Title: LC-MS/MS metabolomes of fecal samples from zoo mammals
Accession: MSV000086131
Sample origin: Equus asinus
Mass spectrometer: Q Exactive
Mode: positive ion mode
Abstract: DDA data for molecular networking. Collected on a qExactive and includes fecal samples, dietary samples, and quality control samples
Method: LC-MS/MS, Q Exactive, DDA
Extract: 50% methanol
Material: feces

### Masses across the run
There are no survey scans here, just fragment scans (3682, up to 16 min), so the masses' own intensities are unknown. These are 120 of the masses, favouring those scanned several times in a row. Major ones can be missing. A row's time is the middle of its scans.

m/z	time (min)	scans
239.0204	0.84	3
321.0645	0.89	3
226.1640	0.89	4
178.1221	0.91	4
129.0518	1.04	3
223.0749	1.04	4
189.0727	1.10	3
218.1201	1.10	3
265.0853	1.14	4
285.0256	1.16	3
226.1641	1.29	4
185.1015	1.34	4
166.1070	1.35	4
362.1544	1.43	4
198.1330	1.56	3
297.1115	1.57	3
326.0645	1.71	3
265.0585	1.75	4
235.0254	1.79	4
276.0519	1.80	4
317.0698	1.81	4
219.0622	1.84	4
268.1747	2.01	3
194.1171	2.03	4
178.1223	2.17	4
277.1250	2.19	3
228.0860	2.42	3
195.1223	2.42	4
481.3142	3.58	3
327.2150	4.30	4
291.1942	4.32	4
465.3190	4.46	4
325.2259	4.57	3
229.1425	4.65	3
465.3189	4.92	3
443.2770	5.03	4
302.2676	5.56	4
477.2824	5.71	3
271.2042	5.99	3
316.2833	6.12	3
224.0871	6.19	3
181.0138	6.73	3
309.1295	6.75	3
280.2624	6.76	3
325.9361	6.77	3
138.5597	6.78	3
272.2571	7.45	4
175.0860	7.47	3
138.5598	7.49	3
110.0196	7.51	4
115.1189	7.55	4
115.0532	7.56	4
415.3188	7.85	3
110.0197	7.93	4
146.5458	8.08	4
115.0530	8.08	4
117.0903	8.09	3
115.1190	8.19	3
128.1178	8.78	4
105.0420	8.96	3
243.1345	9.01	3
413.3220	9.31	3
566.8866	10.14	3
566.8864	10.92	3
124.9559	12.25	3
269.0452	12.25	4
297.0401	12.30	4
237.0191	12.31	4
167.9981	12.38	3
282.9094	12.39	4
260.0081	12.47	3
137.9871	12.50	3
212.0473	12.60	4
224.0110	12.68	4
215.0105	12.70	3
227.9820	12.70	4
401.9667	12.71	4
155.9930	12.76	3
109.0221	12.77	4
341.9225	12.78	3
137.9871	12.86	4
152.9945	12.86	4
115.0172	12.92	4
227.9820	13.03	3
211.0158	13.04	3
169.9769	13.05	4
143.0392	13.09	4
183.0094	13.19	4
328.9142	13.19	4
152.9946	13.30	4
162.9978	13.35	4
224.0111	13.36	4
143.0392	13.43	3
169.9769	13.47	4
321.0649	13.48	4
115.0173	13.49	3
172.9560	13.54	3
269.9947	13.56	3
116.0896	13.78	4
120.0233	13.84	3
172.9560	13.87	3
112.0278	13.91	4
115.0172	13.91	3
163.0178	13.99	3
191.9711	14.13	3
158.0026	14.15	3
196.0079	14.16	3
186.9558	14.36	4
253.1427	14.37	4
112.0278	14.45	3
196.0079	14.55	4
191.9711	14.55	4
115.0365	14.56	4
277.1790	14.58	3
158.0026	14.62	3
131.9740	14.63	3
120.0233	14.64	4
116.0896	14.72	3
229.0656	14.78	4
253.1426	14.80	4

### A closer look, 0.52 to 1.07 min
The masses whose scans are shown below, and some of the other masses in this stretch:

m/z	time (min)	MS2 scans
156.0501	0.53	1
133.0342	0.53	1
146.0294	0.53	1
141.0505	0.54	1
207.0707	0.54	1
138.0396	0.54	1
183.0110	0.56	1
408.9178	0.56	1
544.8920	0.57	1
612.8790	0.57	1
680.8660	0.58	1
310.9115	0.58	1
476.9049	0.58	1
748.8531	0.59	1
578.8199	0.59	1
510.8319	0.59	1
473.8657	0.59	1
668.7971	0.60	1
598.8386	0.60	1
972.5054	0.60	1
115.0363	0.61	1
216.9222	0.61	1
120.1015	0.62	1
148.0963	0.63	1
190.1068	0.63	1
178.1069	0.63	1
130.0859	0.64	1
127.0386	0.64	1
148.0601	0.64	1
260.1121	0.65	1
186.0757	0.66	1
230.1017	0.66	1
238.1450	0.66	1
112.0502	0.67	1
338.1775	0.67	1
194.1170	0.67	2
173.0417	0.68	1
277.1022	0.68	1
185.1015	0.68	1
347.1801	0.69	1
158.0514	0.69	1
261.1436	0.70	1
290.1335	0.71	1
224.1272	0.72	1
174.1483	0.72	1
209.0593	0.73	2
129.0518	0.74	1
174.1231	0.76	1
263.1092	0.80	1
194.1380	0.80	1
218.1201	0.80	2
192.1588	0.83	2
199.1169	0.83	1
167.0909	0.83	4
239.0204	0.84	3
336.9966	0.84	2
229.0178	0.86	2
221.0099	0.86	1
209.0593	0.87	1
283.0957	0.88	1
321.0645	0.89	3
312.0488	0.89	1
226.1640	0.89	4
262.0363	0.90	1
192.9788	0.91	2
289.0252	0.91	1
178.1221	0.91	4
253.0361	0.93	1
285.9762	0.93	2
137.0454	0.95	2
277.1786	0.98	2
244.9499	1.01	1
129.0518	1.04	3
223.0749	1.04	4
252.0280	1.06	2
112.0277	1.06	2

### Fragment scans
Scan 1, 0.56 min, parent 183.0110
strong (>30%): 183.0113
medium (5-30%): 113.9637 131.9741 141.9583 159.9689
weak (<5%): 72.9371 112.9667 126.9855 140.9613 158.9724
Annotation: Likely inorganic or metal-containing ion. Confidence 0.80.

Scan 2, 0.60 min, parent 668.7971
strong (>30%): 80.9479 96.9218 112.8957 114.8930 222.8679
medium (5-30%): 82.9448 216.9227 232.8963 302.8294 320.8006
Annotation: Likely inorganic or metal-containing ion. Confidence 0.65.

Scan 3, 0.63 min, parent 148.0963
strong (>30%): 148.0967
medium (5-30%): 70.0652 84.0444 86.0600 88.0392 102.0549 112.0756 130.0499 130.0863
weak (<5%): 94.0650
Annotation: Ion formula C6H14NO3+; adduct and structure open. Confidence 1.00.
Assigned peaks: m/z 70.0652 C4H8N+ (C2H6O3 lost) | m/z 84.0444 C4H6NO+ | m/z 86.0600 C4H8NO+ (C2H6O2 lost) | m/z 88.0392 C3H6NO2+ (C3H8O lost) | m/z 94.0650 C6H8N+ (3 H2O lost) | m/z 102.0549 C4H8NO2+ (C2H6O lost) | m/z 112.0756 C6H10NO+ (2 H2O lost) | m/z 130.0863 C6H12NO2+ (H2O lost) | m/z 148.0967 C6H14NO3+ precursor

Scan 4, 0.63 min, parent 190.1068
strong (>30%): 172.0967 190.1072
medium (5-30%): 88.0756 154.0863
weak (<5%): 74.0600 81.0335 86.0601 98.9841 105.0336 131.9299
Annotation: Ion formula C8H16NO4+; adduct and structure open. Confidence 1.00.
Assigned peaks: m/z 86.0601 C4H8NO+ | m/z 88.0756 C4H10NO+ | m/z 154.0863 C8H12NO2+ (2 H2O lost) | m/z 172.0967 C8H14NO3+ (H2O lost) | m/z 190.1072 C8H16NO4+ precursor

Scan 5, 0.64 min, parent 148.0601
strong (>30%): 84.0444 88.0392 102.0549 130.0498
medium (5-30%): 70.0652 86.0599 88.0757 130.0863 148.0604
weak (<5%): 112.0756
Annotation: Tentatively glutamic acid, NC(CCC(=O)O)C(=O)O or a related isomer (C5H9NO4, [M+H]+). Confidence 0.64. Likely class: Carboxylic acids and derivatives.
Chance of each structure for C5H9NO4 [M+H]+: glutamic acid, NC(CCC(=O)O)C(=O)O (33%) | N-acetylserine, CC(=O)NC(CO)C(=O)O (4%) | other (63%)
Assigned peaks: m/z 70.0652 C4H8N+ (CH2O4 lost) | m/z 84.0444 C4H6NO+ (CH2O2 + H2O lost) | m/z 86.0599 C4H8NO+ (CH2O3 lost) | m/z 88.0392 C3H6NO2+ (C2H4O2 lost) | m/z 102.0549 C4H8NO2+ (CH2O2 lost) | m/z 130.0498 C5H8NO3+ (H2O lost) | m/z 148.0604 C5H10NO4+ precursor

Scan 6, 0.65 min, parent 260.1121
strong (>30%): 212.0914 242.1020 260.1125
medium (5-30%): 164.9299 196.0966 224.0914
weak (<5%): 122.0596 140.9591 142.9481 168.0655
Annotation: Likely formula C11H17NO6 ([M+H]+, ion C11H18NO6+). Confidence 0.84. Likely class: Carboxylic acids and derivatives. This scan alone may not settle the call.
Assigned peaks: m/z 196.0966 C10H14NO3+ (CH2O2 + H2O lost) | m/z 212.0914 C10H14NO4+ (CH4O2 lost) | m/z 224.0914 C11H14NO4+ (2 H2O lost) | m/z 242.1020 C11H16NO5+ (H2O lost) | m/z 260.1125 C11H18NO6+ precursor

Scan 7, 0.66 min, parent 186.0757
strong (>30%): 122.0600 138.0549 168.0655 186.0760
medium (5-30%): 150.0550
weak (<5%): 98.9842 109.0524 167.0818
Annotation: Likely formula C8H11NO4 ([M+H]+, ion C8H12NO4+). Confidence 0.78.
Assigned peaks: m/z 122.0600 C7H8NO+ (CH2O2 + H2O lost) | m/z 138.0549 C7H8NO2+ (CH4O2 lost) | m/z 150.0550 C8H8NO2+ (2 H2O lost) | m/z 168.0655 C8H10NO3+ (H2O lost) | m/z 186.0760 C8H12NO4+ precursor

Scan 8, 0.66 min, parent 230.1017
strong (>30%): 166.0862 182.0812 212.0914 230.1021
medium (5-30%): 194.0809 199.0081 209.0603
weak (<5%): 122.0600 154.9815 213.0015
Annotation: Likely formula C10H15NO5 ([M+H]+, ion C10H16NO5+). Confidence 0.96.
Chance of each structure for C10H15NO5 [M+H]+: CC1OC(=O)C2(CO)N(C)C(=O)C(C)C12O (10%) | Cc1ncc(CO)c(C(O)C(O)CO)c1O (9%) | other (81%)
Assigned peaks: m/z 122.0600 C7H8NO+ | m/z 166.0862 C9H12NO2+ (CH2O2 + H2O lost) | m/z 182.0812 C9H12NO3+ (CH4O2 lost) | m/z 194.0809 C10H12NO3+ (2 H2O lost) | m/z 212.0914 C10H14NO4+ (H2O lost) | m/z 230.1021 C10H16NO5+ precursor

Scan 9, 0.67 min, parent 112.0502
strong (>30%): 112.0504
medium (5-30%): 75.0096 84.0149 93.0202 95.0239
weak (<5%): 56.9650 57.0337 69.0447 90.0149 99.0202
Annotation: Likely formula C4H5N3O ([M+H]+, ion C4H6N3O+).

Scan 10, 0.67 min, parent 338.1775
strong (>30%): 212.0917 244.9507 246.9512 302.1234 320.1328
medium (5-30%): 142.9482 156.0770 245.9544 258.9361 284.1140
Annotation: Formula: undetermined. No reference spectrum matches.

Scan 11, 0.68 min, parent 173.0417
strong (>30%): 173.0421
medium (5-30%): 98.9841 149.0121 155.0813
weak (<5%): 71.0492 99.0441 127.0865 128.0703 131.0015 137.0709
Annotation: Fragments with one fitting formula: 71.0492 C4H7O+. Formula: undetermined. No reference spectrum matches.

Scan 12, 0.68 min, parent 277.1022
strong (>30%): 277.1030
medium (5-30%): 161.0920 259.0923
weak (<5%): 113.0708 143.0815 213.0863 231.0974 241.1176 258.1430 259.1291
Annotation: Likely formula C10H16N2O7 ([M+H]+, ion C10H17N2O7+). Confidence 0.94.
Assigned peaks: m/z 113.0708 C5H9N2O+ | m/z 143.0815 C6H11N2O2+ | m/z 161.0920 C6H13N2O3+ | m/z 213.0863 C9H13N2O4+ (CH2O2 + H2O lost) | m/z 231.0974 C9H15N2O5+ (CH2O2 lost) | m/z 259.0923 C10H15N2O6+ (H2O lost) | m/z 277.1030 C10H17N2O7+ precursor

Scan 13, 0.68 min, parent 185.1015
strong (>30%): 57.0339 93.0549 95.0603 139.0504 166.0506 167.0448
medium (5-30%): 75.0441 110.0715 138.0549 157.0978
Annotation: Fragments with one fitting formula: 139.0504 C6H7N2O2+, 138.0549 C7H8NO2+, 95.0603 C5H7N2+, 93.0549 C3H9O3+, 57.0339 C3H5O+. Formula: undetermined. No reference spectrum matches.

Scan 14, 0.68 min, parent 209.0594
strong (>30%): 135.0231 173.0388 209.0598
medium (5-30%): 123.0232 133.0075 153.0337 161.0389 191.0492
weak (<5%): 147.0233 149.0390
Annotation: Probably not a sample metabolite as such: calcium adduct ion, CaC8H13N2O2+. This scan alone may not settle the call. Confidence 0.69.

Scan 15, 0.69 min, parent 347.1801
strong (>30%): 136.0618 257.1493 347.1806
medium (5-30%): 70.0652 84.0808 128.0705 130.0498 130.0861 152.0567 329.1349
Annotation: Fragments with one fitting formula: 136.0618 C5H6N5+, 130.0861 C6H12NO2+, 130.0498 C5H8NO3+, 128.0705 C6H10NO2+, 84.0808 C5H10N+, 70.0652 C4H8N+. Possible markers: 136.0618 (protonated adenine), 84.0808 (lysine or pipecolate immonium). Formula: undetermined. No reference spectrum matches.

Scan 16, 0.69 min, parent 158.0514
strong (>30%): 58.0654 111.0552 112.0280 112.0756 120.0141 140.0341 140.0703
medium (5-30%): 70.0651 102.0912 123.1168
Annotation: Fragments with one fitting formula: 112.0756 C6H10NO+, 111.0552 C5H7N2O+. Formula: undetermined. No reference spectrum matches.

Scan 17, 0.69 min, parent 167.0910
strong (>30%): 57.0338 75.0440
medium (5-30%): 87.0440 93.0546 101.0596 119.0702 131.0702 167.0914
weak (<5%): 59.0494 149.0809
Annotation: [M+H]+ of C6H14O5, probably Diglycerol, OCC(O)COCC(O)CO. Confidence 0.74. Likely class: Glycerolipids.
Chance of each structure for C6H14O5 [M+H]+: Diglycerol, OCC(O)COCC(O)CO (74%) | other (26%)
Assigned peaks: m/z 57.0338 C3H5O+ | m/z 75.0440 C3H7O2+ (C3H8O3 lost) | m/z 87.0440 C4H7O2+ | m/z 93.0546 C3H9O3+ (C3H6O2 lost) | m/z 101.0596 C5H9O2+ | m/z 119.0702 C5H11O3+ (CH4O2 lost) | m/z 131.0702 C6H11O3+ (2 H2O lost) | m/z 149.0809 C6H13O4+ (H2O lost) | m/z 167.0914 C6H15O5+ precursor

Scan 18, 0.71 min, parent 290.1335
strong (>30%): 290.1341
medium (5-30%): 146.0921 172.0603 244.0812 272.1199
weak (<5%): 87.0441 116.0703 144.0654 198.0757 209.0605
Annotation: Likely formula C11H19N3O6 ([M+H]+, ion C11H20N3O6+). This scan alone may not settle the call. Confidence 0.86.
Chance of each structure for C11H19N3O6 [M+H]+: Ser-Pro-Ser, NC(CO)C(=O)N1CCCC1C(=O)NC(CO)C(=O)O (33%) | Pro-Ser-Ser, O=C(O)C(CO)NC(=O)C(CO)NC(=O)C1CCCN1 (3%) | other (64%)
Assigned peaks: m/z 87.0441 C4H7O2+ | m/z 116.0703 C5H10NO2+ | m/z 144.0654 C6H10NO3+ | m/z 146.0921 C5H12N3O2+ | m/z 172.0603 C7H10NO4+ | m/z 198.0757 C9H12NO4+ (C2H8N2O2 lost) | m/z 244.0812 C10H14NO6+ (CH6N2 lost) | m/z 290.1341 C11H20N3O6+ precursor

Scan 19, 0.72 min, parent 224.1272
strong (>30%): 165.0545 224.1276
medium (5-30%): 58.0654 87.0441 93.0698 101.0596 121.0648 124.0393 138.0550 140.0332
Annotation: Ion formula probably C12H18NO3+. Confidence 0.84.
Assigned peaks: m/z 58.0654 C3H8N+ | m/z 87.0441 C4H7O2+ | m/z 93.0698 C7H9+ | m/z 101.0596 C5H9O2+ | m/z 121.0648 C8H9O+ | m/z 124.0393 C6H6NO2+ | m/z 138.0550 C7H8NO2+ (C5H10O lost) | m/z 165.0545 C9H9O3+ (C3H9N lost) | m/z 224.1276 C12H18NO3+ precursor

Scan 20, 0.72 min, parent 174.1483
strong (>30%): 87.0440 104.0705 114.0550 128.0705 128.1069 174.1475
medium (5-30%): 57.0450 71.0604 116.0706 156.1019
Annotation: Likely formula C9H19NO2 ([M+H]+, ion C9H20NO2+).

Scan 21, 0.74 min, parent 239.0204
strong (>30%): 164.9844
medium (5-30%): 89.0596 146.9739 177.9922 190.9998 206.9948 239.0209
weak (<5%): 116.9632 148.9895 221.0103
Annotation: Probably not a sample metabolite as such: iron adduct ion, FeC6H15O6+. Confidence 0.93.

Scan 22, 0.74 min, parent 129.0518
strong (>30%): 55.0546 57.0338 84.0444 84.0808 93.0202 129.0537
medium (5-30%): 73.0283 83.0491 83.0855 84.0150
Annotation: Fragments with one fitting formula: 84.0444 C4H6NO+, 73.0283 C3H5O2+, 57.0338 C3H5O+. Possible markers: 84.0444 (glutamate or glutamine fragment). Formula: undetermined. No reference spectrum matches.

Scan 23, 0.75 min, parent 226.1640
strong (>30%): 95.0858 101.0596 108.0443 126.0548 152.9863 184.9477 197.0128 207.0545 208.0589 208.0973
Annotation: Fragments with one fitting formula: 95.0858 C7H11+. Formula: undetermined. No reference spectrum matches.

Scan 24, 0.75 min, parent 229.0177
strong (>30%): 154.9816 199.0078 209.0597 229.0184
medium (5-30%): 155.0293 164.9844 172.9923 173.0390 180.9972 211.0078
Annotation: Neutral losses: H2O to 211.0078, CH2O to 199.0078. Formula: undetermined. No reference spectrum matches.

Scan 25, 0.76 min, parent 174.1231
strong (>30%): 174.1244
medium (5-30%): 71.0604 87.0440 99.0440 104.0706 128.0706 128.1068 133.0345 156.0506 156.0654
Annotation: Likely formula C7H15N3O2 ([M+H]+, ion C7H16N3O2+).

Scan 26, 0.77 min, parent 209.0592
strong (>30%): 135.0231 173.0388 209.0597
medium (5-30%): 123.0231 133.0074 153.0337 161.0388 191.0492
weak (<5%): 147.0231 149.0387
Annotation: Probably not a sample metabolite as such: calcium adduct ion, CaC8H13N2O2+. This scan alone may not settle the call. Confidence 0.69.

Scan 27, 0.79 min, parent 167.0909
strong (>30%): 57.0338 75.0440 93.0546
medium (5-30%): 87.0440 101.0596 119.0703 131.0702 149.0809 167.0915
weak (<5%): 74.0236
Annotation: [M+H]+ of C6H14O5, probably Diglycerol, OCC(O)COCC(O)CO. Confidence 0.75. Likely class: Glycerolipids.
Chance of each structure for C6H14O5 [M+H]+: Diglycerol, OCC(O)COCC(O)CO (75%) | other (25%)
Assigned peaks: m/z 57.0338 C3H5O+ | m/z 75.0440 C3H7O2+ (C3H8O3 lost) | m/z 87.0440 C4H7O2+ | m/z 93.0546 C3H9O3+ (C3H6O2 lost) | m/z 101.0596 C5H9O2+ | m/z 119.0703 C5H11O3+ (CH4O2 lost) | m/z 131.0702 C6H11O3+ (2 H2O lost) | m/z 149.0809 C6H13O4+ (H2O lost) | m/z 167.0915 C6H15O5+ precursor

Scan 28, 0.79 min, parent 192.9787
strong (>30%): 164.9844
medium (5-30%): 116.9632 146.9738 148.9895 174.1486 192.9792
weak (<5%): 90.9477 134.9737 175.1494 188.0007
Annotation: Likely inorganic or metal-containing ion. Confidence 0.80.

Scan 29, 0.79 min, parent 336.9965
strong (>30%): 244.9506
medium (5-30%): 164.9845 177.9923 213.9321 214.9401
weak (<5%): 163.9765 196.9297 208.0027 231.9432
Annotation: Likely inorganic or metal-containing ion. Confidence 0.80.

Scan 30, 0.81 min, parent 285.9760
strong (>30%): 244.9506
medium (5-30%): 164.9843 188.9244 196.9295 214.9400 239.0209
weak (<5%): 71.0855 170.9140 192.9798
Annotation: Likely inorganic or metal-containing ion. Confidence 0.80.

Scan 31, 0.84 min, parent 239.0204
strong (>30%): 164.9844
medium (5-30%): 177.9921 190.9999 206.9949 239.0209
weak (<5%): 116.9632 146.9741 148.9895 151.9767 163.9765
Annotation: Probably not a sample metabolite as such: iron adduct ion, FeC6H15O6+. Confidence 0.93.

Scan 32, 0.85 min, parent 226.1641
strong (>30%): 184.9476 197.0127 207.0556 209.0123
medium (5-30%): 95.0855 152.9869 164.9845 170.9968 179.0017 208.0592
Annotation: Fragments with one fitting formula: 95.0855 C7H11+. Formula: undetermined. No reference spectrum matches.

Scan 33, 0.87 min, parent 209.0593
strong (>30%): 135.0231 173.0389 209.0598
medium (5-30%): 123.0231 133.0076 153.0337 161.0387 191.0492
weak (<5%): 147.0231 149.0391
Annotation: Probably not a sample metabolite as such: calcium adduct ion, CaC8H13N2O2+. This scan alone may not settle the call. Confidence 0.69.

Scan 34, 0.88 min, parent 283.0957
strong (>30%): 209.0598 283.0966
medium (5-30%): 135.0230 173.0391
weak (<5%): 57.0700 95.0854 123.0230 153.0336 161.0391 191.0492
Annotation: Formula only (level 4): ion C17H15O4+; adduct uncertain.
Assigned peaks: m/z 209.0598 C14H9O2+ (C3H6O2 lost) | m/z 283.0966 C17H15O4+ precursor

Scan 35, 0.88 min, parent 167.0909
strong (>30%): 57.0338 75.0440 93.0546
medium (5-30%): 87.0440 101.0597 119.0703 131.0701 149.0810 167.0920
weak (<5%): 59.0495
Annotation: [M+H]+ of C6H14O5, probably Diglycerol, OCC(O)COCC(O)CO. Confidence 0.74.
Chance of each structure for C6H14O5 [M+H]+: Diglycerol, OCC(O)COCC(O)CO (74%) | other (26%)
Assigned peaks: m/z 57.0338 C3H5O+ | m/z 75.0440 C3H7O2+ (C3H8O3 lost) | m/z 87.0440 C4H7O2+ | m/z 93.0546 C3H9O3+ (C3H6O2 lost) | m/z 101.0597 C5H9O2+ | m/z 119.0703 C5H11O3+ (CH4O2 lost) | m/z 131.0701 C6H11O3+ (2 H2O lost) | m/z 149.0810 C6H13O4+ (H2O lost) | m/z 167.0920 C6H15O5+ precursor

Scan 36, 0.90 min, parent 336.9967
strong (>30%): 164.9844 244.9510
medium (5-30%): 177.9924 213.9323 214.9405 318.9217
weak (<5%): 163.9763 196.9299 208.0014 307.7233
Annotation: Likely inorganic or metal-containing ion. Confidence 0.80.

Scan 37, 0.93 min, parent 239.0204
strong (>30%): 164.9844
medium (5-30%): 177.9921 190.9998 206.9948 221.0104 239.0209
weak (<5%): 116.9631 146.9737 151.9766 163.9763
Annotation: Probably not a sample metabolite as such: iron adduct ion, FeC6H15O6+. Confidence 0.93.

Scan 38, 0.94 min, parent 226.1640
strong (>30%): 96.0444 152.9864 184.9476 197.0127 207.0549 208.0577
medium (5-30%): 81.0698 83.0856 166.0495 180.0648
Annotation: Fragments with one fitting formula: 83.0856 C6H11+, 81.0698 C6H9+. Formula: undetermined. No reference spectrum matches.

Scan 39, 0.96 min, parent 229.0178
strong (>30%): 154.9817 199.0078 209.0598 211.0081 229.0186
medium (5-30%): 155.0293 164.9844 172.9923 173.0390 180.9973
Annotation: Neutral losses: H2O to 211.0081, CH2O to 199.0078. Formula: undetermined. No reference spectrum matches.

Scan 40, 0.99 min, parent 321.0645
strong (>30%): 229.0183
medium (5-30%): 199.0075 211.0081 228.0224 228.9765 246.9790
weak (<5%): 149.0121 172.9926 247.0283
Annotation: Tentative formulas, best first: C13H13N4O4S+, score 0.12. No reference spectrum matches.

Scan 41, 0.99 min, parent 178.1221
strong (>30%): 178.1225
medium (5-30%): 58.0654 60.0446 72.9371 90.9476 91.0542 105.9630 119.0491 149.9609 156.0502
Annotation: Likely formula C11H15NO ([M+H]+, ion C11H16NO+).

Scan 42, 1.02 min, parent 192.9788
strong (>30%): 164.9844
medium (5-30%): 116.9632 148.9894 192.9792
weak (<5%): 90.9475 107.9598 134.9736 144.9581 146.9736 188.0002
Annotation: Likely inorganic or metal-containing ion. Confidence 0.80.

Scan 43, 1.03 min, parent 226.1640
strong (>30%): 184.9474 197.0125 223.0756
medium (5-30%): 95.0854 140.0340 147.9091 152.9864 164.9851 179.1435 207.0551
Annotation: Fragments with one fitting formula: 95.0854 C7H11+. Formula: undetermined. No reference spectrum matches.

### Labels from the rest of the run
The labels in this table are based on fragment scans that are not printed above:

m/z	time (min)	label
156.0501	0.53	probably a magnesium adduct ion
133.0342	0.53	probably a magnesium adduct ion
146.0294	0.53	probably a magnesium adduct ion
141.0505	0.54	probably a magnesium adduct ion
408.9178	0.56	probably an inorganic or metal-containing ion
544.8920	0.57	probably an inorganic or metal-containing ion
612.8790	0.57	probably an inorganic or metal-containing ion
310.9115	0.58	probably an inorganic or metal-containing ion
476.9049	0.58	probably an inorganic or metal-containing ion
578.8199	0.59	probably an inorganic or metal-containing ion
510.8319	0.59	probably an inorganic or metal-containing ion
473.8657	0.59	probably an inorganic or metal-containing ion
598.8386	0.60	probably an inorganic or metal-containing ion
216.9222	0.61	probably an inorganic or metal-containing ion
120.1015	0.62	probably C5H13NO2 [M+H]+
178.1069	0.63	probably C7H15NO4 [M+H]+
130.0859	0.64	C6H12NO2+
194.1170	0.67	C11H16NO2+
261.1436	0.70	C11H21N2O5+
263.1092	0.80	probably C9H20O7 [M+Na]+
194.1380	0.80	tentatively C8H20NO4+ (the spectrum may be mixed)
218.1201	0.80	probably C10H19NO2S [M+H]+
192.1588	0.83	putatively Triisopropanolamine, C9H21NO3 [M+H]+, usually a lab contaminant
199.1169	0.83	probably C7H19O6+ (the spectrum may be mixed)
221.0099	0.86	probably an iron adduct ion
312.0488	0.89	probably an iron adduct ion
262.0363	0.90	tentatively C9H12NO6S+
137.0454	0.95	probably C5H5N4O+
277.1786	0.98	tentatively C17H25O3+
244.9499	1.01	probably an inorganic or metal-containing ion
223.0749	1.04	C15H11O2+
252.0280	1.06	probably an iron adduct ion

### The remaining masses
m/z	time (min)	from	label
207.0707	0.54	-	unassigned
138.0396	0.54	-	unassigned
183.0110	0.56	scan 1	probably an inorganic or metal-containing ion
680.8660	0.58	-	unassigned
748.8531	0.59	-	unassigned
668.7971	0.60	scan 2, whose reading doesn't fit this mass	unassigned
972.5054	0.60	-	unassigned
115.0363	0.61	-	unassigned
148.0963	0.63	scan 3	C6H14NO3+
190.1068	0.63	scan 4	C8H16NO4+
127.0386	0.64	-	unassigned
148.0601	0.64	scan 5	tentatively glutamic acid or an isomer, C5H9NO4 [M+H]+
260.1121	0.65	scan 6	probably C11H17NO6 [M+H]+
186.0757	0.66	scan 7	probably C8H11NO4 [M+H]+
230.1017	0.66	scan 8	probably C10H15NO5 [M+H]+
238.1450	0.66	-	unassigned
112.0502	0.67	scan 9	probably C4H5N3O [M+H]+
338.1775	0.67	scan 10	unassigned
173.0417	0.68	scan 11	unassigned
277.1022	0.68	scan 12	probably C10H16N2O7 [M+H]+
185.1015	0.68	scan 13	unassigned
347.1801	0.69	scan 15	unassigned
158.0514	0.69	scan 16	unassigned
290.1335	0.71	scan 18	probably C11H19N3O6 [M+H]+
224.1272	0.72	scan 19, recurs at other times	tentatively C12H18NO3+ (perhaps background, or a peak's tail)
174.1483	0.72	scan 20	probably C9H19NO2 [M+H]+
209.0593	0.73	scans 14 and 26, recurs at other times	probably a calcium adduct ion (perhaps background, or a peak's tail)
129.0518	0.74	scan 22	unassigned
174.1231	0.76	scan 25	probably C7H15N3O2 [M+H]+
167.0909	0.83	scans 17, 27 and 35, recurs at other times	likely Diglycerol, C6H14O5 [M+H]+ (perhaps background, or a peak's tail)
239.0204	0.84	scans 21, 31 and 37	probably an iron adduct ion
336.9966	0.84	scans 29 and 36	probably an inorganic or metal-containing ion
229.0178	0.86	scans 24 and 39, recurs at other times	unassigned (perhaps background, or a peak's tail)
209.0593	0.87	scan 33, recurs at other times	probably a calcium adduct ion (perhaps background, or a peak's tail)
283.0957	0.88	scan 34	C17H15O4+
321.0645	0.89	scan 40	unassigned
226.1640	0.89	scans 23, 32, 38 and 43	unassigned
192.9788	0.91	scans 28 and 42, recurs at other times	probably an inorganic or metal-containing ion (perhaps background, or a peak's tail)
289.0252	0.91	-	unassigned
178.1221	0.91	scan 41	probably C11H15NO [M+H]+
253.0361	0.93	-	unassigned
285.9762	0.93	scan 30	probably an inorganic or metal-containing ion
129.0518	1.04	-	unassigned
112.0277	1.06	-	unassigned